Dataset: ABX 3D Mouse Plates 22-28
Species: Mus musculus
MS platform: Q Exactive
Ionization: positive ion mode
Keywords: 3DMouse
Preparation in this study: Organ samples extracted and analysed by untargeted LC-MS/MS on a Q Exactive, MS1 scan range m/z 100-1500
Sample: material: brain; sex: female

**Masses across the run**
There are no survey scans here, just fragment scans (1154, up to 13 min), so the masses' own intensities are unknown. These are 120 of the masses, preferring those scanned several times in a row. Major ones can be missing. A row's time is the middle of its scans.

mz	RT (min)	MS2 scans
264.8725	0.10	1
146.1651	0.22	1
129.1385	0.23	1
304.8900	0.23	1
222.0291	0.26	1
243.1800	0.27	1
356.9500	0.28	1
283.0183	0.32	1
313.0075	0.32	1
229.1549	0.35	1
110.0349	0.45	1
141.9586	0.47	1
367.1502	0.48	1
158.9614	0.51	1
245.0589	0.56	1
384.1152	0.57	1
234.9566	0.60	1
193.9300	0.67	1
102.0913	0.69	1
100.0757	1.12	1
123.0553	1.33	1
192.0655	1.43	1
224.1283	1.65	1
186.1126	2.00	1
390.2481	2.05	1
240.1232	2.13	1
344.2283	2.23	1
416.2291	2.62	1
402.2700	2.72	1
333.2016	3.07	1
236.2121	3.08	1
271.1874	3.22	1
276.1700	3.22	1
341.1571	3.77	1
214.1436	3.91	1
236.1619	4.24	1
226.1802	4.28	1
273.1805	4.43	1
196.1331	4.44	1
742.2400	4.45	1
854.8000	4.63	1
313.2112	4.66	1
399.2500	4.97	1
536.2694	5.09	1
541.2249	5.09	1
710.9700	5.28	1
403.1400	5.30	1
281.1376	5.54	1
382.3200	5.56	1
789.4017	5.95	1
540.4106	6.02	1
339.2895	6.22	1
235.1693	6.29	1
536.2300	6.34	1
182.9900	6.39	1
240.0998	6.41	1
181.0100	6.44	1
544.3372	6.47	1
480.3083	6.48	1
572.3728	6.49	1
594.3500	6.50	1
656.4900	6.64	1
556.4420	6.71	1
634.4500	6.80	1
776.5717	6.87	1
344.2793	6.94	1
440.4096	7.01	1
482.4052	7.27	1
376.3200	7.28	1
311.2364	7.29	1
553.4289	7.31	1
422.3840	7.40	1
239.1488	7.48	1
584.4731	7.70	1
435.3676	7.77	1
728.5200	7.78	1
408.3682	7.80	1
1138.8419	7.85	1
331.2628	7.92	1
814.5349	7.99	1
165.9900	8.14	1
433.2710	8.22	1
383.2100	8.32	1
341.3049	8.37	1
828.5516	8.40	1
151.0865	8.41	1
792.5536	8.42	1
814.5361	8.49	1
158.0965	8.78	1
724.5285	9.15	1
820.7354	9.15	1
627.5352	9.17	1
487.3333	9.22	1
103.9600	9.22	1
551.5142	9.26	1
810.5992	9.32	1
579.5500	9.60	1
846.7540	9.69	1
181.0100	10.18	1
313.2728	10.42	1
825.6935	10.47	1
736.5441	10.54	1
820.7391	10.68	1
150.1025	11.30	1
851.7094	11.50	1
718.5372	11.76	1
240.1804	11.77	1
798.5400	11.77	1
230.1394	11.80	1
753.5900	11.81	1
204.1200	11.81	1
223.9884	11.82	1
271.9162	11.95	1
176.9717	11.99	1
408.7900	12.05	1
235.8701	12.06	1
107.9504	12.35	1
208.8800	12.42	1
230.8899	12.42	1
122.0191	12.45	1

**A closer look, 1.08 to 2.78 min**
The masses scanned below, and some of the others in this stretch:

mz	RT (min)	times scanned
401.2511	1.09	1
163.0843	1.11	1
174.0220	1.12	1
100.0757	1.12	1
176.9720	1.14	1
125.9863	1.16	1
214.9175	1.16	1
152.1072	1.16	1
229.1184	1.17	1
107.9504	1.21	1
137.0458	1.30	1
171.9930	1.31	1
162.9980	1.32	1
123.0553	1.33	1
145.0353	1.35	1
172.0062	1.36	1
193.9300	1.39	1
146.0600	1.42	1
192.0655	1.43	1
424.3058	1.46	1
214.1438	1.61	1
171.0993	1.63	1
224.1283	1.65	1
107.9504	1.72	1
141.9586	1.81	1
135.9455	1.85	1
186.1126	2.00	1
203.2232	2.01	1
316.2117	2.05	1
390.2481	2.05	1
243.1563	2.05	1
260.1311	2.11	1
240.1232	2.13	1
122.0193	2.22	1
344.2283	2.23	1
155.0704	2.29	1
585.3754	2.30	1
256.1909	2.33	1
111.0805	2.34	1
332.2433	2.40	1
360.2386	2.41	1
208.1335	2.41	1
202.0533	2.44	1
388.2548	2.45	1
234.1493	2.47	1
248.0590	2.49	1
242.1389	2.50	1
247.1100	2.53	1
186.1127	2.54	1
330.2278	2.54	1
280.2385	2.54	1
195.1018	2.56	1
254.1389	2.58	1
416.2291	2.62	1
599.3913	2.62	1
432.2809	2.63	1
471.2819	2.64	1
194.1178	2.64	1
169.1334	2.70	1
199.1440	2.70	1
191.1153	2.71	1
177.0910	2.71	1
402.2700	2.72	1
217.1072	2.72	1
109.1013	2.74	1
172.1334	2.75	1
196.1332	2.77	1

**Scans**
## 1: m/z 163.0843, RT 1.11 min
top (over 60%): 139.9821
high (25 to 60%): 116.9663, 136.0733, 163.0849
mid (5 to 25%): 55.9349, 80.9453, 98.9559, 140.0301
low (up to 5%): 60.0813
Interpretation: Reads as inorganic or metal-containing ion.

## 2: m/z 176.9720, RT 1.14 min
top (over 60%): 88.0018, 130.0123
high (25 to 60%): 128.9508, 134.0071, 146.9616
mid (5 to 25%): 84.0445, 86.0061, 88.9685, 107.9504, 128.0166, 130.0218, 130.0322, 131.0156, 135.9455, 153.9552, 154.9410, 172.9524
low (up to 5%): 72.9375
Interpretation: Probably not a sample metabolite as such: iron adduct ion, FeC3H7NO4+.

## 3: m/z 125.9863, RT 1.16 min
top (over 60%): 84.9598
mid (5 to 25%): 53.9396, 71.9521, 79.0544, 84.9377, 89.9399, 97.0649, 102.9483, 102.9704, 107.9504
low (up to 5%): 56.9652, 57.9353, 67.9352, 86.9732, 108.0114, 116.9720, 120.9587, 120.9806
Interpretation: Reads as inorganic or metal-containing ion.

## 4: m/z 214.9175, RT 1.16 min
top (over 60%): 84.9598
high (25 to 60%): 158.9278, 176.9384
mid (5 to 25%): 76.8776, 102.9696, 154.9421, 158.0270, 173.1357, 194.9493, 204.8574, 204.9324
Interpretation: Reads as inorganic or metal-containing ion.

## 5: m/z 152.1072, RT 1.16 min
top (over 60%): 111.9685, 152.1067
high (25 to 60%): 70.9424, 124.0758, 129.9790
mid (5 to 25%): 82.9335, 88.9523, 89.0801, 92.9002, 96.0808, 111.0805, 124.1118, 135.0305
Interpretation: Ion formula probably C9H14NO+. This scan alone may not settle the call.

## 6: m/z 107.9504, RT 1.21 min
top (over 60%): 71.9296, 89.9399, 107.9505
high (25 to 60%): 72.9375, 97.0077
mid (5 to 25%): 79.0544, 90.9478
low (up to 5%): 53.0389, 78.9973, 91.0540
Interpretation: Reads as inorganic or metal-containing ion.

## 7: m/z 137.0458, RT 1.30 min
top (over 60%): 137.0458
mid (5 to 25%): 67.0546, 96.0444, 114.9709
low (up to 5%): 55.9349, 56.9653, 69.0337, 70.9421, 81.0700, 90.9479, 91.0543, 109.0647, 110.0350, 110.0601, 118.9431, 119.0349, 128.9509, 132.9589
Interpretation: Ion formula probably C5H5N4O+.

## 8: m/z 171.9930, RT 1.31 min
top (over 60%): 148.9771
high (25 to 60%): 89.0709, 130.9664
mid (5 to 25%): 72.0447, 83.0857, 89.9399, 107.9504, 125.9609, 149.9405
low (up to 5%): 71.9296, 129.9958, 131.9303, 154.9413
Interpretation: Reads as inorganic or metal-containing ion.

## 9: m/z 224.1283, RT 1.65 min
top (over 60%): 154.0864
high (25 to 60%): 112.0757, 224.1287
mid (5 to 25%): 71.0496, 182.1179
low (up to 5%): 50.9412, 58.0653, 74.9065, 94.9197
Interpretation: The ion is C12H18NO3+.
Peak formulas, by exact mass:
224.1287 precursor
182.1179 C10H16NO2+ loss of C2H2O
154.0864 C8H12NO2+ loss of C4H6O
112.0757 C6H10NO+
71.0496 C4H7O+

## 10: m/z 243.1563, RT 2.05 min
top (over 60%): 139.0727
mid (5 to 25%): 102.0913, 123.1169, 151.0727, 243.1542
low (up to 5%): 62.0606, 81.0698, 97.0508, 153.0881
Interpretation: No annotation.

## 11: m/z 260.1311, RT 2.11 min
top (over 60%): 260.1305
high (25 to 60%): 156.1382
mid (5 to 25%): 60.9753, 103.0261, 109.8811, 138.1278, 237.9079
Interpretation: The ion is C12H22NO3S+. This scan alone may not settle the call.
Peak formulas, by exact mass:
260.1305 precursor
156.1382 C9H18NO+
138.1278 C9H16N+
60.9753 CHOS+

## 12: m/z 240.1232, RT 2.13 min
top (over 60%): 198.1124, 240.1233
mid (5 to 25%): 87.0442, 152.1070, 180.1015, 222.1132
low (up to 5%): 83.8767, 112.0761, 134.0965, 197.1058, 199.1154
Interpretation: Likely formula C12H17NO4 ([M+H]+, ion C12H18NO4+).
Peak formulas, by exact mass:
240.1233 precursor
222.1132 C12H16NO3+ loss of H2O
198.1124 C10H16NO3+ loss of C2H2O
180.1015 C10H14NO2+ loss of C2H4O2
152.1070 C9H14NO+ loss of C3H4O3
87.0442 C4H7O2+

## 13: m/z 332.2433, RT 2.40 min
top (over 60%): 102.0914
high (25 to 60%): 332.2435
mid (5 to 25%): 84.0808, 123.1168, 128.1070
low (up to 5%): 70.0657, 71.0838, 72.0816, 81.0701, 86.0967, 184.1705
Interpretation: The ion is best explained as C17H34NO5+.
Peak formulas, by exact mass:
332.2435 precursor
128.1070 C7H14NO+
123.1168 C9H15+
102.0914 C5H12NO+
84.0808 C5H10N+

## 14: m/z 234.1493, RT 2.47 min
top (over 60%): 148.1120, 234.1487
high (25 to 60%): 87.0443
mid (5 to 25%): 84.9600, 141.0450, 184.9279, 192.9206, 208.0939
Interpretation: Ion formula probably C14H20NO2+.
Peak formulas, by exact mass:
234.1487 precursor
148.1120 C10H14N+ loss of C4H6O2
87.0443 C4H7O2+

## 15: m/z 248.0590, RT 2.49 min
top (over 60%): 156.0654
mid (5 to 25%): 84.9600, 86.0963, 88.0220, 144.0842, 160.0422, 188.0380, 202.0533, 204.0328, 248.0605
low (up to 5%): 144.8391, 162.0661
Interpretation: C9H14NO5S+ fits the precursor's mass; [M+H]+ of C9H13NO5S. Structure not assigned.
Peak formulas, by exact mass:
248.0605 precursor
204.0328 C7H10NO4S+ loss of C2H4O
202.0533 C8H12NO3S+ loss of CH2O2
188.0380 C7H10NO3S+ loss of C2H4O2
160.0422 C6H10NO2S+ loss of C3H4O3
156.0654 C7H10NO3+ loss of C2H4O2S
88.0220 C3H6NS+
86.0963 C5H12N+

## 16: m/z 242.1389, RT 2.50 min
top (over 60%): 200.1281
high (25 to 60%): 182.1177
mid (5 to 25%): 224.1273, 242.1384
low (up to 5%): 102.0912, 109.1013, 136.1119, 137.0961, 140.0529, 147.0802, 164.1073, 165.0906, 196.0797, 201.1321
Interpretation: Likely formula C12H19NO4 ([M+H]+, ion C12H20NO4+).
Ranked candidates for C12H19NO4 [M+H]+:
0.05 CC(=O)OCC1OC2OC(C)=NC2C(C)C1C
0.04 CC(=O)N1CCCC2CCC(C(=O)O)C(O)C21
0.03 2-(1-acetylpiperidin-4-yl)oxolane-3-carboxylic acid, CC(=O)N1CCC(C2OCCC2C(=O)O)CC1
0.88 none of these
Peak formulas, by exact mass:
242.1384 precursor
224.1273 C12H18NO3+ loss of H2O
200.1281 C10H18NO3+ loss of C2H2O
182.1177 C10H16NO2+ loss of C2H4O2

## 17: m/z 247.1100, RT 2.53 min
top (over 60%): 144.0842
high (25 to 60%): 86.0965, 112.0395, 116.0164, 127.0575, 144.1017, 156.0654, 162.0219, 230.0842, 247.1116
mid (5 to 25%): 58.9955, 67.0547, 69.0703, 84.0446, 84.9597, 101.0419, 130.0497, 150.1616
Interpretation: Likely formula C10H18N2O3S ([M+H]+, ion C10H19N2O3S+). Likely class: Carboxylic acids and derivatives.
Ranked candidates for C10H18N2O3S [M+H]+:
0.41 CC(C)CC1NC(C(=O)NCC(=O)O)CS1
0.03 CCCCC1NC(C(=O)NCC(=O)O)CS1 (in silico)
0.56 none of these
Peak formulas, by exact mass:
247.1116 precursor
230.0842 C10H16NO3S+ loss of NH3
162.0219 C5H8NO3S+ loss of C5H11N
156.0654 C7H10NO3+ loss of C3H9NS
144.1017 C7H14NO2+
144.0842 C7H14NS+
130.0497 C5H8NO3+
127.0575 C7H11S+
116.0164 C4H6NOS+
112.0395 C5H6NO2+
101.0419 C5H9S+
86.0965 C5H12N+
84.0446 C4H6NO+
69.0703 C5H9+
67.0547 C5H7+
58.9955 C2H3S+

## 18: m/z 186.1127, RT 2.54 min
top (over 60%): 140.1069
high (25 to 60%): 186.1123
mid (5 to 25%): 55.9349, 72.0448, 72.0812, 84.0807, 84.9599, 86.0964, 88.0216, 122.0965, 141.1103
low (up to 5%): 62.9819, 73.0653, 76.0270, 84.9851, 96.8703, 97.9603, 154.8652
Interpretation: Likely formula C9H15NO3 ([M+H]+, ion C9H16NO3+). Likely class: Carboxylic acids and derivatives.
Peak formulas, by exact mass:
186.1123 precursor
140.1069 C8H14NO+ loss of CH2O2
122.0965 C8H12N+ loss of CH2O2 + H2O
86.0964 C5H12N+
84.0807 C5H10N+
72.0812 C4H10N+
72.0448 C3H6NO+

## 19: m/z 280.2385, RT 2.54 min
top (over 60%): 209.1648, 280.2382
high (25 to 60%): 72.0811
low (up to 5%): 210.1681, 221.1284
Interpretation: Ion formula probably C16H30N3O+.
Peak formulas, by exact mass:
280.2382 precursor
209.1648 C12H21N2O+ loss of C4H9N
72.0811 C4H10N+

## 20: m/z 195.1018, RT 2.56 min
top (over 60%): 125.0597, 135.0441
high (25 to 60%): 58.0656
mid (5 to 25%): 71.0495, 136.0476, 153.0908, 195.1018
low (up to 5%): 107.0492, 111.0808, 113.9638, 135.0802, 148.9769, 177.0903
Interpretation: Likely formula C11H14O3 ([M+H]+, ion C11H15O3+).
Peak formulas, by exact mass:
195.1018 precursor
153.0908 C9H13O2+ loss of C2H2O
135.0441 C8H7O2+ loss of C3H8O
125.0597 C7H9O2+ loss of C4H6O
107.0492 C7H7O+ loss of C4H8O2
71.0495 C4H7O+

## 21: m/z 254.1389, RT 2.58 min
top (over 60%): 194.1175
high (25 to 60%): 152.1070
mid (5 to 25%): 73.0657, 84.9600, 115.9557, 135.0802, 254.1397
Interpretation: Ion formula probably C13H20NO4+.
Peak formulas, by exact mass:
254.1397 precursor
194.1175 C11H16NO2+ loss of C2H4O2
152.1070 C9H14NO+
135.0802 C9H11O+
73.0657 C4H9O+

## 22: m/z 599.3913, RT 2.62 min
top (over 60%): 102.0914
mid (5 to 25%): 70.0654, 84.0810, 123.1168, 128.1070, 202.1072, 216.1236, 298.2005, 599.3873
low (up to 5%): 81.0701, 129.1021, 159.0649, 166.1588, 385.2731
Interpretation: Ranked ion formulas (unconfirmed): C31H55N2O9+, score 0.10. Low-mass fragments fit 128.1070 C7H14NO+, 123.1168 C9H15+, 102.0914 C5H12NO+, 84.0810 C5H10N+, 70.0654 C4H8N+. Often a marker: 84.0810 (lysine or pipecolate immonium); isomers are possible.

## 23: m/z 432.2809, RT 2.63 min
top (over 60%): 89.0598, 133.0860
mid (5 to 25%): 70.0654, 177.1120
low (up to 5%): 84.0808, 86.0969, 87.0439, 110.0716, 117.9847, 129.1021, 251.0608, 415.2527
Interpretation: [M+NH4]+ of C18H38O10, probably Nonaethylene glycol, OCCOCCOCCOCCOCCOCCOCCOCCOCCO. Likely class: Organooxygen compounds.
Ranked candidates for C18H38O10 [M+NH4]+:
0.86 Nonaethylene glycol, OCCOCCOCCOCCOCCOCCOCCOCCOCCO
0.14 none of these
Peak formulas, by exact mass:
415.2527 C18H39O10+ loss of NH3
177.1120 C8H17O4+ from *CCOCCOCCOCCO
133.0860 C6H13O3+ from *CCOCCOCCO
89.0598 C4H9O2+ from *CCOCCO

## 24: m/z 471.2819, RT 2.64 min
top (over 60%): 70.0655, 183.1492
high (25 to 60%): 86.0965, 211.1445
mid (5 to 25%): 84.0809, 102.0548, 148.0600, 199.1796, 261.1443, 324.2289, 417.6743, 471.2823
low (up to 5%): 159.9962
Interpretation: Likely formula C22H38N4O7 ([M+H]+, ion C22H39N4O7+).
Peak formulas, by exact mass:
471.2823 precursor
324.2289 C17H30N3O3+
261.1443 C11H21N2O5+
211.1445 C11H19N2O2+
199.1796 C11H23N2O+
183.1492 C10H19N2O+
148.0600 C5H10NO4+
102.0548 C4H8NO2+
86.0965 C5H12N+
84.0809 C5H10N+
70.0655 C4H8N+

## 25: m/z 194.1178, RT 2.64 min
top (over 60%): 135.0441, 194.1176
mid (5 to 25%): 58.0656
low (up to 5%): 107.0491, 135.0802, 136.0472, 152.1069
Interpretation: [M]+ of C11H16NO2; best candidate, uncertain: (4-carboxyphenyl)methyl-trimethylazanium, C[N+](C)(C)Cc1ccc(C(=O)O)cc1.
Ranked candidates for C11H16NO2 [M]+:
0.57 (4-carboxyphenyl)methyl-trimethylazanium, C[N+](C)(C)Cc1ccc(C(=O)O)cc1
0.06 (3-carboxyphenyl)methyl-trimethylazanium, C[N+](C)(C)Cc1cccc(C(=O)O)c1
0.37 none of these
Peak formulas, by exact mass:
194.1176 precursor
152.1069 C9H14NO+ loss of C2H2O
135.0802 C9H11O+ loss of C2H5NO
135.0441 C8H7O2+ loss of C3H9N
107.0491 C7H7O+ loss of C4H9NO
58.0656 C3H8N+

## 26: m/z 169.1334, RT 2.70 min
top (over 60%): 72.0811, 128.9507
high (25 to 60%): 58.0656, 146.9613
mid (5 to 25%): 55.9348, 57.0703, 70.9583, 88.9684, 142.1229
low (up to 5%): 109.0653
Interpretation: Ion formula probably C9H17N2O+. This ion alone may not settle the call. Some main peaks are unassigned, so the spectrum may be mixed.

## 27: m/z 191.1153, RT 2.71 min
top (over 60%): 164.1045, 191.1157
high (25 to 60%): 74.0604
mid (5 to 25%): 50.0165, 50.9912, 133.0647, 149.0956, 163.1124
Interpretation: Neutral losses: HCN to 164.1045. Low-mass fragments fit 74.0604 C3H8NO+.

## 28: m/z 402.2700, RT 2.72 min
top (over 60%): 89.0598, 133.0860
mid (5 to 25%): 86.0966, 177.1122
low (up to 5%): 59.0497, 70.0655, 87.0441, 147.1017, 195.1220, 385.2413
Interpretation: Likely formula C17H36O9 ([M+NH4]+, ion C17H40NO9+). Likely class: Organooxygen compounds.
Ranked candidates for C17H36O9 [M+NH4]+:
0.23 COCCOCCOCCOCCOCCOCCOCCOCCO
0.06 OCCOCCOCCOCCCOCCOCCOCCOCCO (in silico)
0.03 OCCOCCOCCCOCCOCCOCCOCCOCCO (in silico)
0.68 none of these
Peak formulas, by exact mass:
177.1122 C8H17O4+
133.0860 C6H13O3+
89.0598 C4H9O2+

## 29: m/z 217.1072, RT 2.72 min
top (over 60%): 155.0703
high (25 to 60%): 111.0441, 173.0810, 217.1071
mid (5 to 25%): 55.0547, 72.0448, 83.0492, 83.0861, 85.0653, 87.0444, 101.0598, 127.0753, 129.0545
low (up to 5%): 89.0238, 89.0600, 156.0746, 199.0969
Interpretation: The ion is C10H17O5+.
Peak formulas, by exact mass:
217.1071 precursor
199.0969 C10H15O4+ loss of H2O
173.0810 C8H13O4+ loss of C2H4O
155.0703 C8H11O3+ loss of C2H6O2
129.0545 C6H9O3+ loss of C4H8O2
127.0753 C7H11O2+ loss of C3H6O3
111.0441 C6H7O2+
101.0598 C5H9O2+
89.0238 C3H5O3+
87.0444 C4H7O2+
85.0653 C5H9O+
83.0861 C6H11+
83.0492 C5H7O+
55.0547 C4H7+

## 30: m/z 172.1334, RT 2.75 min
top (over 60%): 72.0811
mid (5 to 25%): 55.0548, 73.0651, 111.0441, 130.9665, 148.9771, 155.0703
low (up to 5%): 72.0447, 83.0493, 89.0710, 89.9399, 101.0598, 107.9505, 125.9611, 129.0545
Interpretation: Ion formula probably C9H18NO2+.
Peak formulas, by exact mass:
73.0651 C4H9O+ loss of C5H9NO
72.0811 C4H10N+
55.0548 C4H7+

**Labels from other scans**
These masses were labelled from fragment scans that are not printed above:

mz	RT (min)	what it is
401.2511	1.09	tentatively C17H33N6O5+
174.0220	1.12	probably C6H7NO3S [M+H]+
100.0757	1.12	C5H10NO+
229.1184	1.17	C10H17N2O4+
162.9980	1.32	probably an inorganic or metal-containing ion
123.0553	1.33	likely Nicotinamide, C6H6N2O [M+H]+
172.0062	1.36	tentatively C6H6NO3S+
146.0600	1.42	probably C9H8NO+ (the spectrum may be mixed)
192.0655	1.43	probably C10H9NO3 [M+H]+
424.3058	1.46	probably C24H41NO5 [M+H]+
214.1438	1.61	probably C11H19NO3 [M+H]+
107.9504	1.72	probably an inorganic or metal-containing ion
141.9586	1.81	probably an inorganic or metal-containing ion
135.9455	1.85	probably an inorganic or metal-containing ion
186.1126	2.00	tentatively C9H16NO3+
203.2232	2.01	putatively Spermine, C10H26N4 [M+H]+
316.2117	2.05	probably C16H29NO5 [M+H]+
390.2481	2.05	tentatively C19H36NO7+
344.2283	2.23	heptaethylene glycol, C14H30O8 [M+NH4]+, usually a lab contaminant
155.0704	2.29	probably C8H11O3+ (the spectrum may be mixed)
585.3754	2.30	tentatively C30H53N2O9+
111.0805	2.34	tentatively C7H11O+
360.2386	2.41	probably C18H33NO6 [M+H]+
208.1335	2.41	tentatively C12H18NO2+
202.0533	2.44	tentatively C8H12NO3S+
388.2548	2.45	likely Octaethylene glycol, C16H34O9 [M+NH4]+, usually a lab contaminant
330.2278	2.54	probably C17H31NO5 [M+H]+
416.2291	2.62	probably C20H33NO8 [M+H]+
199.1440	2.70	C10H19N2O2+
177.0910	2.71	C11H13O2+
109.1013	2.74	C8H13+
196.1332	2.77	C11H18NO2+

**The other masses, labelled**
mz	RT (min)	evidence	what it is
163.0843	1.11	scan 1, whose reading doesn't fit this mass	unknown
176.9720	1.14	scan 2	probably an iron adduct ion
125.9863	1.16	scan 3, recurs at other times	probably an inorganic or metal-containing ion (perhaps background, or a peak's tail)
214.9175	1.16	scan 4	probably an inorganic or metal-containing ion
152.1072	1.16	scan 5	tentatively C9H14NO+
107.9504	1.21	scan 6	probably an inorganic or metal-containing ion
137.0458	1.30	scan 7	tentatively C5H5N4O+
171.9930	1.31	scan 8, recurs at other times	probably an inorganic or metal-containing ion (perhaps background, or a peak's tail)
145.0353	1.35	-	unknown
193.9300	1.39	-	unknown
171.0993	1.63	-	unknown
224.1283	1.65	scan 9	C12H18NO3+
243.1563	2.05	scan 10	unknown
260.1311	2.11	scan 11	probably C12H22NO3S+
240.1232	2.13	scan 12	probably C12H17NO4 [M+H]+
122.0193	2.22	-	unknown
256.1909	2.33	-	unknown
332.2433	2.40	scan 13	C17H34NO5+
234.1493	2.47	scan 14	tentatively C14H20NO2+
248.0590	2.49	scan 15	probably C9H13NO5S [M+H]+
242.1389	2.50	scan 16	probably C12H19NO4 [M+H]+
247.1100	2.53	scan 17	probably C10H18N2O3S [M+H]+
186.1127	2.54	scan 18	probably C9H15NO3 [M+H]+
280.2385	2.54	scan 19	tentatively C16H30N3O+
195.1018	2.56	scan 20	probably C11H14O3 [M+H]+
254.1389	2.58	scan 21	tentatively C13H20NO4+
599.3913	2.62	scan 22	unknown
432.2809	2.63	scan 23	likely Nonaethylene glycol, C18H38O10 [M+NH4]+, usually a lab contaminant
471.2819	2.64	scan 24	probably C22H38N4O7 [M+H]+
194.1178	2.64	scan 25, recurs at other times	tentatively (4-carboxyphenyl)methyl-trimethylazanium, C11H16NO2 [M]+, usually a lab contaminant (perhaps background, or a peak's tail)
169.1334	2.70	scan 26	tentatively C9H17N2O+ (the spectrum may be mixed)
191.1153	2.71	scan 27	unknown
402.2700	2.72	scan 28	probably C17H36O9 [M+NH4]+, in a PEG-type series, so probably a contaminant
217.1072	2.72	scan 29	C10H17O5+
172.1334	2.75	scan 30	tentatively C9H18NO2+